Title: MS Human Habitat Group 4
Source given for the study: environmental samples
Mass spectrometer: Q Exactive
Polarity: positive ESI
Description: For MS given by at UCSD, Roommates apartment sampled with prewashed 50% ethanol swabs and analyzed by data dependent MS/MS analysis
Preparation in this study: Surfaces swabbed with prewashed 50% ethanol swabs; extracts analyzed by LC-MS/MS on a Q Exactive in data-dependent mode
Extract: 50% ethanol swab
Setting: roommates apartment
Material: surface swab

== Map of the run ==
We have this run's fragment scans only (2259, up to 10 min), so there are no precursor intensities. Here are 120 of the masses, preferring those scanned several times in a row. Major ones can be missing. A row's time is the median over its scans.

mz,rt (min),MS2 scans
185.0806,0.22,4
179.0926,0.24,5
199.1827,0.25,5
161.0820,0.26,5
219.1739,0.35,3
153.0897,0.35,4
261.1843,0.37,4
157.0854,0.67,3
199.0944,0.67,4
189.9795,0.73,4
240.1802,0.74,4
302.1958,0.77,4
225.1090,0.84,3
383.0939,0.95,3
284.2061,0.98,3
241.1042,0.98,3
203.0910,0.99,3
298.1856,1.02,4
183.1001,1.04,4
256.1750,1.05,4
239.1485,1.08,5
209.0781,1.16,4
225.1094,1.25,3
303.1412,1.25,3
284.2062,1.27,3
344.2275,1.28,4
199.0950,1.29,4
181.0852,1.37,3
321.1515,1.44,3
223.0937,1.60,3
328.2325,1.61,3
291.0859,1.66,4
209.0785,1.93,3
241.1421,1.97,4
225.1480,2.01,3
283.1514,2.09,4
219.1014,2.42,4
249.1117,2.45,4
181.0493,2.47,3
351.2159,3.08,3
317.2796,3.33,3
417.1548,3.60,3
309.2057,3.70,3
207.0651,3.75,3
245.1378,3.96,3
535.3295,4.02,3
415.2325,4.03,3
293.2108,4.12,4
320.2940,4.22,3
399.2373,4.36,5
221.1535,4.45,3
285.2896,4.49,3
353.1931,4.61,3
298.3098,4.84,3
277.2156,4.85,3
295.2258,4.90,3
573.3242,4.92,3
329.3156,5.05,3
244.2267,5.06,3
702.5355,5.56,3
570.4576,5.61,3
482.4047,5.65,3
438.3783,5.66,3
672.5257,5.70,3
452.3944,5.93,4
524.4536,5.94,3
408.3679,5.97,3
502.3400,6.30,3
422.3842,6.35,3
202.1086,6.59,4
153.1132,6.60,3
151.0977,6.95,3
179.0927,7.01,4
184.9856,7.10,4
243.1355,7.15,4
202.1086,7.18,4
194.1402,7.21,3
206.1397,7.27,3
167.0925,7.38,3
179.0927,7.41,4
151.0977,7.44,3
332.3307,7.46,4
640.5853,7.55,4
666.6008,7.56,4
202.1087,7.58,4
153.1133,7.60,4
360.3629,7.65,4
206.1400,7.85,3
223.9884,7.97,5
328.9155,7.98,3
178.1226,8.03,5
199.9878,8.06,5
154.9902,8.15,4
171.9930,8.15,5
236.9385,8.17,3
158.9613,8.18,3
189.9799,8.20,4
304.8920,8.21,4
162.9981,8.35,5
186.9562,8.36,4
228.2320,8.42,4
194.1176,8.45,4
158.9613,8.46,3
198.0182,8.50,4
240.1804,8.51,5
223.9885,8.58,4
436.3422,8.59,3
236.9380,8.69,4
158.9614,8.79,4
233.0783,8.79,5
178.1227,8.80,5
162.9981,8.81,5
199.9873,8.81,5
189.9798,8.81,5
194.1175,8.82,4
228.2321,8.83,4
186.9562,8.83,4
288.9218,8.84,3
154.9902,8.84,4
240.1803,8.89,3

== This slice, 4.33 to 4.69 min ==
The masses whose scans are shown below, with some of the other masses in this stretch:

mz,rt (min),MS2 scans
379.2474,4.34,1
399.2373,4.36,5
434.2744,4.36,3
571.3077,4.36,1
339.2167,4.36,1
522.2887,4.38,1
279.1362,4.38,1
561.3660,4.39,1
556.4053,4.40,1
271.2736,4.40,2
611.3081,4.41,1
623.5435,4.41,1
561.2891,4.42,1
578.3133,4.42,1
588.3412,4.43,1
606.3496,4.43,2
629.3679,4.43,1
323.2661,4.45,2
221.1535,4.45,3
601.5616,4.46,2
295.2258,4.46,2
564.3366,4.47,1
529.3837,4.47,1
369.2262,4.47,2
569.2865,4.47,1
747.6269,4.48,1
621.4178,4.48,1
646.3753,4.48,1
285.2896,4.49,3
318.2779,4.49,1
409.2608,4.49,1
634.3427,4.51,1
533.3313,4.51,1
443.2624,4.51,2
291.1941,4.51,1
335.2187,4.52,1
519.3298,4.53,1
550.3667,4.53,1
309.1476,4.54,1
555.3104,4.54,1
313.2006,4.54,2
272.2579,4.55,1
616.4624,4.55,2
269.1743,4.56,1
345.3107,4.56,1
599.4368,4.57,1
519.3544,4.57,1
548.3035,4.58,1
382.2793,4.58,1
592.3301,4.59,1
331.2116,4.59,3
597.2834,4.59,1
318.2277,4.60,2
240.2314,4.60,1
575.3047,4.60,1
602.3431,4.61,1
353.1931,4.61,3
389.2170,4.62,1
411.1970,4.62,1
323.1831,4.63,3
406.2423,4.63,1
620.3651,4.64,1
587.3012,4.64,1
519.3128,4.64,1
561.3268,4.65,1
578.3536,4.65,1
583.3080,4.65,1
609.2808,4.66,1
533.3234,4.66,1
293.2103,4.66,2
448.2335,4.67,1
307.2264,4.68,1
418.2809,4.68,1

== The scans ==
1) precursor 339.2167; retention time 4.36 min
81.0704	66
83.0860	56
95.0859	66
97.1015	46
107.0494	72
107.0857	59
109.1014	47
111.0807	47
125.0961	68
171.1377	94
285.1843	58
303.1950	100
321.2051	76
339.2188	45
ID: C19H31O5+; most likely C19H30O5 as [M+H]+. No structure assigned. (p = 0.84).
Annotated peaks:
- m/z 339.2188 C19H31O5+ precursor
- m/z 303.1950 C19H27O3+ loss of 2 H2O
- m/z 285.1843 C19H25O2+ loss of 3 H2O
- m/z 171.1377 C10H19O2+
- m/z 125.0961 C8H13O+
- m/z 111.0807 C7H11O+
- m/z 109.1014 C8H13+
- m/z 107.0857 C8H11+
- m/z 107.0494 C7H7O+
- m/z 97.1015 C7H13+
- m/z 95.0859 C7H11+
- m/z 83.0860 C6H11+
- m/z 81.0704 C6H9+

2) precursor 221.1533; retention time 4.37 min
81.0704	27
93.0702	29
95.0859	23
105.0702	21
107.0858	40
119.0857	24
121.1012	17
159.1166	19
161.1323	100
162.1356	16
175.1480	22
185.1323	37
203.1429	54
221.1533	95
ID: C14H21O2+; most likely C14H20O2 as [M+H]+. No structure assigned. (p = 0.85).
Annotated peaks:
- m/z 221.1533 C14H21O2+ precursor
- m/z 203.1429 C14H19O+ loss of H2O
- m/z 185.1323 C14H17+ loss of 2 H2O
- m/z 175.1480 C13H19+ loss of CH2O2
- m/z 161.1323 C12H17+ loss of C2H4O2
- m/z 159.1166 C12H15+ loss of C2H6O2
- m/z 121.1012 C9H13+
- m/z 119.0857 C9H11+
- m/z 107.0858 C8H11+
- m/z 105.0702 C8H9+
- m/z 95.0859 C7H11+
- m/z 93.0702 C7H9+
- m/z 81.0704 C6H9+

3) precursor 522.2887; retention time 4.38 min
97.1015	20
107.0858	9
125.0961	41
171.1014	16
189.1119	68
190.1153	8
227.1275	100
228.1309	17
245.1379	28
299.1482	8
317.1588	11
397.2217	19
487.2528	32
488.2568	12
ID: Best ion formula, uncertain: C24H44NO11+.
Annotated peaks:
- m/z 487.2528 C24H39O10+ loss of H2O + NH3
- m/z 397.2217 C21H33O7+
- m/z 317.1588 C15H25O7+
- m/z 299.1482 C15H23O6+
- m/z 245.1379 C12H21O5+
- m/z 227.1275 C12H19O4+
- m/z 189.1119 C9H17O4+
- m/z 171.1014 C9H15O3+
- m/z 125.0961 C8H13O+
- m/z 107.0858 C8H11+
- m/z 97.1015 C7H13+

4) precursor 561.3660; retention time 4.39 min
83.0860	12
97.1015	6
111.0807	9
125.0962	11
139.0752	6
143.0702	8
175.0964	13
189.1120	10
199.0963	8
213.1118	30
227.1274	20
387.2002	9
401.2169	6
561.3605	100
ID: By mass alone: 143.0702 C7H11O3+, 125.0962 C8H13O+, 111.0807 C7H11O+, 97.1015 C7H13+, 83.0860 C6H11+. No formula scored well. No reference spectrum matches.

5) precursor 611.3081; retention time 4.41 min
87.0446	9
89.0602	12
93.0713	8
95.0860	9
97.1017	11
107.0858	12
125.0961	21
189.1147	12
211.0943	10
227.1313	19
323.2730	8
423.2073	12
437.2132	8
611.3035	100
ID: By mass alone: 125.0961 C8H13O+, 107.0858 C8H11+, 97.1017 C7H13+, 95.0860 C7H11+, 89.0602 C4H9O2+, 87.0446 C4H7O2+. No formula scored well. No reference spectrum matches.

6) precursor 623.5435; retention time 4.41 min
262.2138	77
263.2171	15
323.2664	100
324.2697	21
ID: Best ion formula, uncertain: C34H72N4NaO4+. (p = 0.51)

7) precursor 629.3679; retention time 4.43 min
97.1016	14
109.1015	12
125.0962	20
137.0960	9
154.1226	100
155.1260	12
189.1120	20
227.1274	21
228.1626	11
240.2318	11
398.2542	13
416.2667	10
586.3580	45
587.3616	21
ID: By mass alone: 154.1226 C9H16NO+, 137.0960 C9H13O+, 125.0962 C8H13O+, 109.1015 C8H13+, 97.1016 C7H13+. No formula scored well. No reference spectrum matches.

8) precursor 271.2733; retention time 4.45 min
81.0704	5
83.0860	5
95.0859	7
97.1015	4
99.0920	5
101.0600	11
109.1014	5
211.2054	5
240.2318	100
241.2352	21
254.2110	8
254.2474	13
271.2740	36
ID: C16H35N2O+; most likely C16H34N2O as [M+H]+. No structure assigned. (p = 0.97).
Candidates for C16H34N2O [M+H]+, with the chance of each:
- N-[3-(methylamino)propyl]dodecanamide, CCCCCCCCCCCC(=O)NCCCNC: 25%
- something else: 75%
Annotated peaks:
- m/z 271.2740 C16H35N2O+ precursor
- m/z 254.2474 C16H32NO+ loss of NH3
- m/z 240.2318 C15H30NO+ loss of CH5N
- m/z 211.2054 C14H27O+ loss of C2H8N2
- m/z 109.1014 C8H13+
- m/z 99.0920 C5H11N2+
- m/z 97.1015 C7H13+
- m/z 95.0859 C7H11+
- m/z 83.0860 C6H11+
- m/z 81.0704 C6H9+

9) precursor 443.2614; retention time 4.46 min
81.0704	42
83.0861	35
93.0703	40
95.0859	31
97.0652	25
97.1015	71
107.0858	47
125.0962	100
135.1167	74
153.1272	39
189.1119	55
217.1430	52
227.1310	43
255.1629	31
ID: Composition C23H39O8+; not identified further. (p = 0.99).
Annotated peaks:
- m/z 217.1430 C11H21O4+
- m/z 189.1119 C9H17O4+
- m/z 153.1272 C10H17O+
- m/z 135.1167 C10H15+
- m/z 125.0962 C8H13O+
- m/z 107.0858 C8H11+
- m/z 97.1015 C7H13+
- m/z 97.0652 C6H9O+
- m/z 95.0859 C7H11+
- m/z 93.0703 C7H9+
- m/z 83.0861 C6H11+
- m/z 81.0704 C6H9+

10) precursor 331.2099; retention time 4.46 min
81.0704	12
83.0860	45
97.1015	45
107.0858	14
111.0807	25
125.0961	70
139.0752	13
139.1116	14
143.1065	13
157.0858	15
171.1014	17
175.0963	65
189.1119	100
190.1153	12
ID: C17H31O6+; most likely C17H30O6 as [M+H]+. No structure assigned. (p = 0.91).
Candidates for C17H30O6 [M+H]+, with the chance of each:
- O=C(O)CCCCCCCOC(=O)CCCCCCCC(=O)O (in silico): 10%
- something else: 90%
Annotated peaks:
- m/z 189.1119 C9H17O4+
- m/z 175.0963 C8H15O4+
- m/z 171.1014 C9H15O3+
- m/z 157.0858 C8H13O3+
- m/z 143.1065 C8H15O2+
- m/z 139.1116 C9H15O+
- m/z 139.0752 C8H11O2+
- m/z 125.0961 C8H13O+
- m/z 111.0807 C7H11O+
- m/z 107.0858 C8H11+
- m/z 97.1015 C7H13+
- m/z 83.0860 C6H11+
- m/z 81.0704 C6H9+

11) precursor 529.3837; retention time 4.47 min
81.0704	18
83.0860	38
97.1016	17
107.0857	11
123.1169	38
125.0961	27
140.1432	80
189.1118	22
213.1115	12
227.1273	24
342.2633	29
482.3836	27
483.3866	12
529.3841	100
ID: C28H53N2O7+; most likely C28H52N2O7 as [M+H]+. No structure assigned. A better scan would help confirm this. (p = 0.78).
Annotated peaks:
- m/z 529.3841 C28H53N2O7+ precursor
- m/z 342.2633 C19H36NO4+
- m/z 227.1273 C12H19O4+
- m/z 189.1118 C9H17O4+
- m/z 140.1432 C9H18N+
- m/z 125.0961 C8H13O+
- m/z 123.1169 C9H15+
- m/z 107.0857 C8H11+
- m/z 97.1016 C7H13+
- m/z 83.0860 C6H11+
- m/z 81.0704 C6H9+

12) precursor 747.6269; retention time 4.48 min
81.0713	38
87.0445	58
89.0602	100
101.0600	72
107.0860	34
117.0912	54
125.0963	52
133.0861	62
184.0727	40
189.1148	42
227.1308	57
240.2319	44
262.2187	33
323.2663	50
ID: By mass alone: 133.0861 C6H13O3+, 125.0963 C8H13O+, 117.0912 C6H13O2+, 107.0860 C8H11+, 101.0600 C5H9O2+, 89.0602 C4H9O2+, 87.0445 C4H7O2+. No formula scored well. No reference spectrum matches.

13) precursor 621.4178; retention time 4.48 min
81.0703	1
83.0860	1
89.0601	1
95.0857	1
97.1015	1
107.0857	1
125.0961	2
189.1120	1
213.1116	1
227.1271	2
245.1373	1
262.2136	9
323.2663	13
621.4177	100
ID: Best ion formula, uncertain: C30H62NaO11+. This ion alone may not settle the call.

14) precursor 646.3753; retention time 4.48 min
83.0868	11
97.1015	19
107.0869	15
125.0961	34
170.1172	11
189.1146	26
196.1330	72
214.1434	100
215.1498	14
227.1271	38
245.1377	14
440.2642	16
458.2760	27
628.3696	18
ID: C32H56NO12+; most likely C32H55NO12 as [M+H]+. No structure assigned. (p = 0.97). Class: Glycerolipids.
Annotated peaks:
- m/z 628.3696 C32H54NO11+ loss of H2O
- m/z 458.2760 C23H40NO8+
- m/z 440.2642 C23H38NO7+
- m/z 245.1377 C12H21O5+
- m/z 214.1434 C11H20NO3+
- m/z 196.1330 C11H18NO2+
- m/z 189.1146 C12H15NO+•
- m/z 170.1172 C9H16NO2+
- m/z 125.0961 C8H13O+
- m/z 97.1015 C7H13+

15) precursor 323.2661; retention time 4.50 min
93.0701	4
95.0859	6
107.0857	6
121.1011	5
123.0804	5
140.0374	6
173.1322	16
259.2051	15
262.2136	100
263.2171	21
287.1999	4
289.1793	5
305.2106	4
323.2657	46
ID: Tentatively lauramidopropyl dimethylamine oxide, CCCCCCCCCCCC(=O)NCCC[N+](C)(C)[O-] or a related isomer (C17H36N2O2, [M+Na]+). (p = 0.69). Class: Fatty Acyls. This ion alone may not settle the call.
Annotated peaks:
- m/z 323.2657 C17H36N2NaO2+ precursor
- m/z 262.2136 C15H29NNaO+ loss of C2H7NO
- m/z 173.1322 C13H17+
- m/z 123.0804 C8H11O+
- m/z 121.1011 C9H13+
- m/z 107.0857 C8H11+
- m/z 95.0859 C7H11+
- m/z 93.0701 C7H9+

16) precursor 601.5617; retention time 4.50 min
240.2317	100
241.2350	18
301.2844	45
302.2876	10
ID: Elutes with scan 15, and the two masses fit one molecule, C17H36N2O2, as [M+Na]+ there and [2M+H]+ here. The ion is then C34H73N4O4+.
Annotated peaks:
- m/z 301.2844 C17H37N2O2+
- m/z 240.2317 C15H30NO+

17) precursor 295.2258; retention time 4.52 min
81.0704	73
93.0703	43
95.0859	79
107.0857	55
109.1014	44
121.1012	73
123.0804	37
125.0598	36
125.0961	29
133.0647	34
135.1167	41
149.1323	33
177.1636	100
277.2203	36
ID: C18H31O3+; most likely C18H30O3 as [M+H]+. No structure assigned. (p = 0.94).
Annotated peaks:
- m/z 177.1636 C13H21+
- m/z 149.1323 C11H17+
- m/z 135.1167 C10H15+
- m/z 133.0647 C9H9O+
- m/z 125.0961 C8H13O+
- m/z 125.0598 C7H9O2+
- m/z 123.0804 C8H11O+
- m/z 121.1012 C9H13+
- m/z 109.1014 C8H13+
- m/z 107.0857 C8H11+
- m/z 95.0859 C7H11+
- m/z 93.0703 C7H9+
- m/z 81.0704 C6H9+

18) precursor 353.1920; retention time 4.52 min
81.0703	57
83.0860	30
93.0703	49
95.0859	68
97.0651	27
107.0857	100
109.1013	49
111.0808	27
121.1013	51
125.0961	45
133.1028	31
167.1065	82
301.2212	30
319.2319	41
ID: Comes out with scan 10, and the two masses fit one molecule, C17H30O6, as [M+H]+ there and [M+Na]+ here. Going by this scan only: By mass alone: 125.0961 C8H13O+, 121.1013 C9H13+, 111.0808 C7H11O+, 109.1013 C8H13+, 107.0857 C8H11+, 97.0651 C6H9O+, 95.0859 C7H11+, 93.0703 C7H9+, 83.0860 C6H11+, 81.0703 C6H9+. No formula scored well. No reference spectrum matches.

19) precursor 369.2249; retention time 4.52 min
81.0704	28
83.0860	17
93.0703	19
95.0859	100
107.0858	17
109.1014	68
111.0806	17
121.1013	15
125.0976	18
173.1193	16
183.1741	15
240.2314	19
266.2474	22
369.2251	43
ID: Best ion formula, uncertain: C20H33O6+. This ion alone may not settle the call. (p = 0.68).
Annotated peaks:
- m/z 369.2251 C20H33O6+ precursor
- m/z 183.1741 C12H23O+
- m/z 121.1013 C9H13+
- m/z 111.0806 C7H11O+
- m/z 109.1014 C8H13+
- m/z 107.0858 C8H11+
- m/z 95.0859 C7H11+
- m/z 93.0703 C7H9+
- m/z 83.0860 C6H11+
- m/z 81.0704 C6H9+

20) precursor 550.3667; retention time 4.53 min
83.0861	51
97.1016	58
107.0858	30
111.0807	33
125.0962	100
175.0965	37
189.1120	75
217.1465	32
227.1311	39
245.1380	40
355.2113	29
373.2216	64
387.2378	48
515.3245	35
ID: By mass alone: 125.0962 C8H13O+, 111.0807 C7H11O+, 107.0858 C8H11+, 97.1016 C7H13+, 83.0861 C6H11+. No formula scored well. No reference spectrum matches.

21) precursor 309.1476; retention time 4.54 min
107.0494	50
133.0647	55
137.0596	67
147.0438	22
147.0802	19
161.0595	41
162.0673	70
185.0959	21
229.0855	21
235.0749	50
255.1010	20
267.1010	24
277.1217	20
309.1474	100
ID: Composition C20H21O3+; not identified further. (p = 0.98).
Annotated peaks:
- m/z 309.1474 C20H21O3+ precursor
- m/z 277.1217 C19H17O2+ loss of CH4O
- m/z 267.1010 C17H15O3+ loss of C3H6
- m/z 255.1010 C16H15O3+ loss of C4H6
- m/z 235.0749 C16H11O2+ loss of C4H10O
- m/z 229.0855 C14H13O3+ loss of C6H8
- m/z 185.0959 C13H13O+
- m/z 162.0673 C10H10O2+•
- m/z 161.0595 C10H9O2+
- m/z 147.0802 C10H11O+
- m/z 147.0438 C9H7O2+
- m/z 137.0596 C8H9O2+
- m/z 133.0647 C9H9O+
- m/z 107.0494 C7H7O+

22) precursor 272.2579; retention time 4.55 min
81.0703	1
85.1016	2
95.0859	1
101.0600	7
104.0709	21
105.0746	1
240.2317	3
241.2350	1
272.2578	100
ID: Composition C16H34NO2+; not identified further. (p = 1.00).
Annotated peaks:
- m/z 272.2578 C16H34NO2+ precursor
- m/z 240.2317 C15H30NO+ loss of CH4O
- m/z 104.0709 C4H10NO2+
- m/z 101.0600 C5H9O2+
- m/z 95.0859 C7H11+
- m/z 85.1016 C6H13+
- m/z 81.0703 C6H9+

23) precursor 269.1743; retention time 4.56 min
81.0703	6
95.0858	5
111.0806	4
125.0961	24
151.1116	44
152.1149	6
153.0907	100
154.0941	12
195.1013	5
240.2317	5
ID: Composition C15H25O4+; not identified further. (p = 1.00).
Annotated peaks:
- m/z 195.1013 C11H15O3+ loss of C4H10O
- m/z 153.0907 C9H13O2+
- m/z 151.1116 C10H15O+
- m/z 125.0961 C8H13O+
- m/z 111.0806 C7H11O+
- m/z 95.0858 C7H11+
- m/z 81.0703 C6H9+

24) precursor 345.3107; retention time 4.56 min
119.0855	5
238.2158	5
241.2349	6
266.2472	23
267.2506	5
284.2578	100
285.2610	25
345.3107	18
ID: Ranked ion formulas (unconfirmed): C19H41N2O3+, score 0.32. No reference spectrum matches.

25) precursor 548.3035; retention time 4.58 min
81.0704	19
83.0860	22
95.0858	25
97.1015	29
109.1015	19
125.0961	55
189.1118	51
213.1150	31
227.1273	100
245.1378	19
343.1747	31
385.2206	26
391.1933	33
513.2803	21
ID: By mass alone: 125.0961 C8H13O+, 109.1015 C8H13+, 97.1015 C7H13+, 95.0858 C7H11+, 83.0860 C6H11+, 81.0704 C6H9+. No formula scored well. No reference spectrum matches.

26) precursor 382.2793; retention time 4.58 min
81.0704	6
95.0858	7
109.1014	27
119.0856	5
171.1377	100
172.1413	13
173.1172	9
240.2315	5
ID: C18H40NO7+; most likely C18H36O7 as [M+NH4]+. No structure assigned. (p = 0.83).
Candidates for C18H36O7 [M+NH4]+, with the chance of each:
- CCCCCCCC(=O)OCCOCCOCCOCCOCCO: 25%
- something else: 75%
Annotated peaks:
- m/z 173.1172 C9H17O3+
- m/z 171.1377 C10H19O2+
- m/z 119.0856 C9H11+
- m/z 109.1014 C8H13+
- m/z 95.0858 C7H11+
- m/z 81.0704 C6H9+

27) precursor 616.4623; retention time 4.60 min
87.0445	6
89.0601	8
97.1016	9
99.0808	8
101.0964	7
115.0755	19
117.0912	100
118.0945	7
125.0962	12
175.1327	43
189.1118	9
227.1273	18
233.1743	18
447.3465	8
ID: [M+NH4]+ of C30H62O11; probably PPG (10), CC(O)COC(C)COC(C)COC(C)COC(C)COC(C)COC(C)COC(C)COC(C)COC(C)CO or a near isomer. (p = 0.82). Class: Organooxygen compounds. A better scan would help confirm this.
Candidates for C30H62O11 [M+NH4]+, with the chance of each:
- PPG (10), CC(O)COC(C)COC(C)COC(C)COC(C)COC(C)COC(C)COC(C)COC(C)COC(C)CO: 38%
- CC(O)COC(C)COC(C)COC(C)COC(C)COCC(C)OCC(C)OCC(C)OCC(C)OCC(C)O: 4%
- something else: 58%
Annotated peaks:
- m/z 233.1743 C12H25O4+
- m/z 227.1273 C12H19O4+
- m/z 189.1118 C9H17O4+
- m/z 175.1327 C9H19O3+
- m/z 125.0962 C8H13O+
- m/z 117.0912 C6H13O2+
- m/z 115.0755 C6H11O2+
- m/z 101.0964 C6H13O+
- m/z 99.0808 C6H11O+
- m/z 97.1016 C7H13+
- m/z 89.0601 C4H9O2+
- m/z 87.0445 C4H7O2+

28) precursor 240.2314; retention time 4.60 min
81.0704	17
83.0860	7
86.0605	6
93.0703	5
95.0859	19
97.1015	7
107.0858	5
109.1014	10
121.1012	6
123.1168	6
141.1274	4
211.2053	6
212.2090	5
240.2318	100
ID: Best ion formula, uncertain: C15H30NO+. (p = 0.77).
Annotated peaks:
- m/z 240.2318 C15H30NO+ precursor
- m/z 211.2053 C14H27O+ loss of CH3N
- m/z 141.1274 C9H17O+ loss of C6H13N
- m/z 123.1168 C9H15+
- m/z 121.1012 C9H13+
- m/z 109.1014 C8H13+
- m/z 107.0858 C8H11+
- m/z 97.1015 C7H13+
- m/z 95.0859 C7H11+
- m/z 93.0703 C7H9+
- m/z 86.0605 C4H8NO+
- m/z 83.0860 C6H11+
- m/z 81.0704 C6H9+

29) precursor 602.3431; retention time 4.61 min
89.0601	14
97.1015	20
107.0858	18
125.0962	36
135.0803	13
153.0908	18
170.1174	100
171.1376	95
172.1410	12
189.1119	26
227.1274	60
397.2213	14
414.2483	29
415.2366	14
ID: By mass alone: 135.0803 C9H11O+, 125.0962 C8H13O+, 107.0858 C8H11+, 97.1015 C7H13+, 89.0601 C4H9O2+. Ranked ion formulas (unconfirmed): C32H48N3O8+, score 0.30. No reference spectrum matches.

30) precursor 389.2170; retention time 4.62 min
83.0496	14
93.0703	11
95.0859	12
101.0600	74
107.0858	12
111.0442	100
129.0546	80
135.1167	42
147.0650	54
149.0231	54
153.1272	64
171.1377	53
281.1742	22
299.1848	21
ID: C19H33O8+; most likely C19H32O8 as [M+H]+. No structure assigned. This ion alone may not settle the call. (p = 0.85).
Annotated peaks:
- m/z 299.1848 C16H27O5+ loss of C3H6O3
- m/z 281.1742 C16H25O4+
- m/z 171.1377 C10H19O2+
- m/z 153.1272 C10H17O+
- m/z 149.0231 C8H5O3+
- m/z 147.0650 C6H11O4+
- m/z 135.1167 C10H15+
- m/z 129.0546 C6H9O3+
- m/z 111.0442 C6H7O2+
- m/z 107.0858 C8H11+
- m/z 101.0600 C5H9O2+
- m/z 95.0859 C7H11+
- m/z 93.0703 C7H9+
- m/z 83.0496 C5H7O+

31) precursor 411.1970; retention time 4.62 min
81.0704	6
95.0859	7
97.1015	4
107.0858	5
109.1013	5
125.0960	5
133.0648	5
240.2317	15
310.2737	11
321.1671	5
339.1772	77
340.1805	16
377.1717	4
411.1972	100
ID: C19H32NaO8+; most likely C19H32O8 as [M+Na]+. No structure assigned. (p = 0.87).
Annotated peaks:
- m/z 411.1972 C19H32NaO8+ precursor
- m/z 339.1772 C16H28NaO6+ loss of C3H4O2
- m/z 321.1671 C16H26NaO5+ loss of C3H6O3
- m/z 133.0648 C9H9O+
- m/z 125.0960 C8H13O+
- m/z 109.1013 C8H13+
- m/z 107.0858 C8H11+
- m/z 97.1015 C7H13+
- m/z 95.0859 C7H11+
- m/z 81.0704 C6H9+

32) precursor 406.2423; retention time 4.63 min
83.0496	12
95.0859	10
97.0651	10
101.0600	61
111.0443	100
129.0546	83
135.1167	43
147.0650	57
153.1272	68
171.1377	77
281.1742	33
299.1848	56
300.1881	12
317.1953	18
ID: Elutes with scan 30, and together they fit one molecule, C19H32O8, as [M+H]+ there and [M+NH4]+ here. So this ion is probably C19H36NO8+.
Annotated peaks:
- m/z 317.1953 C16H29O6+ loss of C3H7NO2
- m/z 299.1848 C16H27O5+
- m/z 281.1742 C16H25O4+
- m/z 171.1377 C10H19O2+
- m/z 153.1272 C10H17O+
- m/z 147.0650 C6H11O4+
- m/z 135.1167 C10H15+
- m/z 129.0546 C6H9O3+
- m/z 111.0443 C6H7O2+
- m/z 101.0600 C5H9O2+
- m/z 97.0651 C6H9O+
- m/z 95.0859 C7H11+
- m/z 83.0496 C5H7O+

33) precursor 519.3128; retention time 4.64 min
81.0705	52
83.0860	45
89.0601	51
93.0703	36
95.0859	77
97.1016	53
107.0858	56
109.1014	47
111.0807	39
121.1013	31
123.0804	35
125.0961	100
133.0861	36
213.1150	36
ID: C24H48NaO10+; most likely C24H48O10 as [M+Na]+. No structure assigned. This ion alone may not settle the call. (p = 0.76).
Annotated peaks:
- m/z 133.0861 C6H13O3+
- m/z 125.0961 C8H13O+
- m/z 123.0804 C8H11O+
- m/z 121.1013 C9H13+
- m/z 111.0807 C7H11O+
- m/z 109.1014 C8H13+
- m/z 107.0858 C8H11+
- m/z 97.1016 C7H13+
- m/z 95.0859 C7H11+
- m/z 93.0703 C7H9+
- m/z 89.0601 C4H9O2+
- m/z 83.0860 C6H11+
- m/z 81.0705 C6H9+

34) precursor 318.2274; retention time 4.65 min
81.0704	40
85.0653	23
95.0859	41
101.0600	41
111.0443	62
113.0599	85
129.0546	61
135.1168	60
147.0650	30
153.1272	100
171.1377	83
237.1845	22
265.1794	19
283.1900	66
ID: C16H32NO5+; most likely C16H28O5 as [M+NH4]+. No structure assigned. (p = 0.97).
Annotated peaks:
- m/z 283.1900 C16H27O4+ loss of H2O + NH3
- m/z 265.1794 C16H25O3+ loss of 2 H2O + NH3
- m/z 237.1845 C15H25O2+
- m/z 171.1377 C10H19O2+
- m/z 153.1272 C10H17O+
- m/z 147.0650 C6H11O4+
- m/z 135.1168 C10H15+
- m/z 129.0546 C6H9O3+
- m/z 113.0599 C6H9O2+
- m/z 111.0443 C6H7O2+
- m/z 101.0600 C5H9O2+
- m/z 95.0859 C7H11+
- m/z 85.0653 C5H9O+
- m/z 81.0704 C6H9+

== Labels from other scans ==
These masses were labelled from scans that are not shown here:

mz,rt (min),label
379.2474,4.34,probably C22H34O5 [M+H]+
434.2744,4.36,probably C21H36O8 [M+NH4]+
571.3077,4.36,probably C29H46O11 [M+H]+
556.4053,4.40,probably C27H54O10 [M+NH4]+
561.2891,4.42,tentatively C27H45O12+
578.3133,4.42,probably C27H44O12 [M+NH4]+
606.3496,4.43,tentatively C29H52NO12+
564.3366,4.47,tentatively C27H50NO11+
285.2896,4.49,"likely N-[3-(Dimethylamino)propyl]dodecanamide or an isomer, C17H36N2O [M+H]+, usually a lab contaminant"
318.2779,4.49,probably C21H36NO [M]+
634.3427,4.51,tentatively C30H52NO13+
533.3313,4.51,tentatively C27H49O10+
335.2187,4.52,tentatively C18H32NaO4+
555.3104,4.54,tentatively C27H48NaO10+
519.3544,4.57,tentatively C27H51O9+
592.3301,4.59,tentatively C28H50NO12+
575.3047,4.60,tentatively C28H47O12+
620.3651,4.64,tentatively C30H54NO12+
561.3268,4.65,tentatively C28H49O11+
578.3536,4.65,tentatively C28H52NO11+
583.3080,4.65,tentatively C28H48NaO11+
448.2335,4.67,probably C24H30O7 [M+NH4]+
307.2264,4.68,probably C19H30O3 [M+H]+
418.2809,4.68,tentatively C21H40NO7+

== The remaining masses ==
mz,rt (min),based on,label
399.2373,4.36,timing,probably [M+H-H2O]+ of the molecule that gives 434.2744 (C21H36O8)
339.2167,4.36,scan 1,probably C19H30O5 [M+H]+
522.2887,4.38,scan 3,tentatively C24H44NO11+
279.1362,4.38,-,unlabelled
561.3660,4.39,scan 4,unlabelled
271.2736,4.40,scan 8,probably C16H34N2O [M+H]+
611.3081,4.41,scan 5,unlabelled
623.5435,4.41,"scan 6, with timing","probably [2M+Na]+ of the molecule that gives 323.2661 (tentatively lauramidopropyl dimethylamine oxide or an isomer), usually a lab contaminant"
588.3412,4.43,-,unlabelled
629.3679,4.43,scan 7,unlabelled
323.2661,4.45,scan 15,"tentatively lauramidopropyl dimethylamine oxide or an isomer, C17H36N2O2 [M+Na]+, usually a lab contaminant"
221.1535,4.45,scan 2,probably C14H20O2 [M+H]+
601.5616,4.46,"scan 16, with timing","probably [2M+H]+ of the molecule that gives 323.2661 (tentatively lauramidopropyl dimethylamine oxide or an isomer), usually a lab contaminant"
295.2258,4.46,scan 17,probably C18H30O3 [M+H]+
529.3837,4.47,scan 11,probably C28H52N2O7 [M+H]+
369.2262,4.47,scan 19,tentatively C20H33O6+
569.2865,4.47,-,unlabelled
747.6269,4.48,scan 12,unlabelled
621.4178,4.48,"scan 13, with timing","probably [M+Na]+ of the molecule that gives 616.4624 (likely PPG (10) or an isomer), usually a lab contaminant"
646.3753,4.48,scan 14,probably C32H55NO12 [M+H]+
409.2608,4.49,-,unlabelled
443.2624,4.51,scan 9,C23H39O8+
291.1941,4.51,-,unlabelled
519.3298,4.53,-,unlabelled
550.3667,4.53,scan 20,unlabelled
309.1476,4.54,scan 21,C20H21O3+
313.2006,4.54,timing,probably [M+H-H2O]+ of the molecule that gives 331.2116 (C17H30O6)
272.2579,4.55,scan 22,C16H34NO2+
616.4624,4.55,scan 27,"likely PPG (10) or an isomer, C30H62O11 [M+NH4]+, usually a lab contaminant"
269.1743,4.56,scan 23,C15H25O4+
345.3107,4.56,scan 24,unlabelled
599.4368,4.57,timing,"probably [M+H]+ of the molecule that gives 616.4624 (likely PPG (10) or an isomer), usually a lab contaminant"
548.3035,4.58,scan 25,unlabelled
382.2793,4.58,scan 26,probably C18H36O7 [M+NH4]+
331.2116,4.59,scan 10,probably C17H30O6 [M+H]+
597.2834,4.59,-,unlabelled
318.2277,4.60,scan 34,probably C16H28O5 [M+NH4]+
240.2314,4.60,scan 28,tentatively C15H30NO+
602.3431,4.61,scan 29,unlabelled
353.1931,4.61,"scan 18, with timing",probably [M+Na]+ of the molecule that gives 331.2116 (C17H30O6)
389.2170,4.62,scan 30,probably C19H32O8 [M+H]+
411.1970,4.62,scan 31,probably C19H32O8 [M+Na]+
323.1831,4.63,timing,probably [M+Na]+ of the molecule that gives 318.2277 (C16H28O5)
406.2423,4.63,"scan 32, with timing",probably [M+NH4]+ of the molecule that gives 389.2170 (C19H32O8)
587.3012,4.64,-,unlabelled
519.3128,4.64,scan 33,probably C24H48O10 [M+Na]+
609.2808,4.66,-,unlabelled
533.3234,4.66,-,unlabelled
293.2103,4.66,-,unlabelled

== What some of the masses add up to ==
- At 4.36 min, 2 masses probably come from one molecule, C21H36O8: 434.2744 [M+NH4]+ and 399.2373 [M+H-H2O]+.
- At 4.45 min, 3 masses probably come from one molecule, tentatively lauramidopropyl dimethylamine oxide or an isomer (C17H36N2O2), usually a lab contaminant: 323.2661 [M+Na]+, 601.5616 [2M+H]+ and 623.5435 [2M+Na]+.
- At 4.55 min, 3 masses probably come from one molecule, likely PPG (10) or an isomer (C30H62O11), usually a lab contaminant: 616.4624 [M+NH4]+, 599.4368 [M+H]+ and 621.4178 [M+Na]+.
- At 4.59 min, 3 masses probably come from one molecule, C17H30O6: 331.2116 [M+H]+, 353.1931 [M+Na]+ and 313.2006 [M+H-H2O]+.
- At 4.60 min, 2 masses probably come from one molecule, C16H28O5: 318.2277 [M+NH4]+ and 323.1831 [M+Na]+.
- At 4.62 min, 2 masses probably come from one molecule, C19H32O8: 389.2170 [M+H]+ and 406.2423 [M+NH4]+.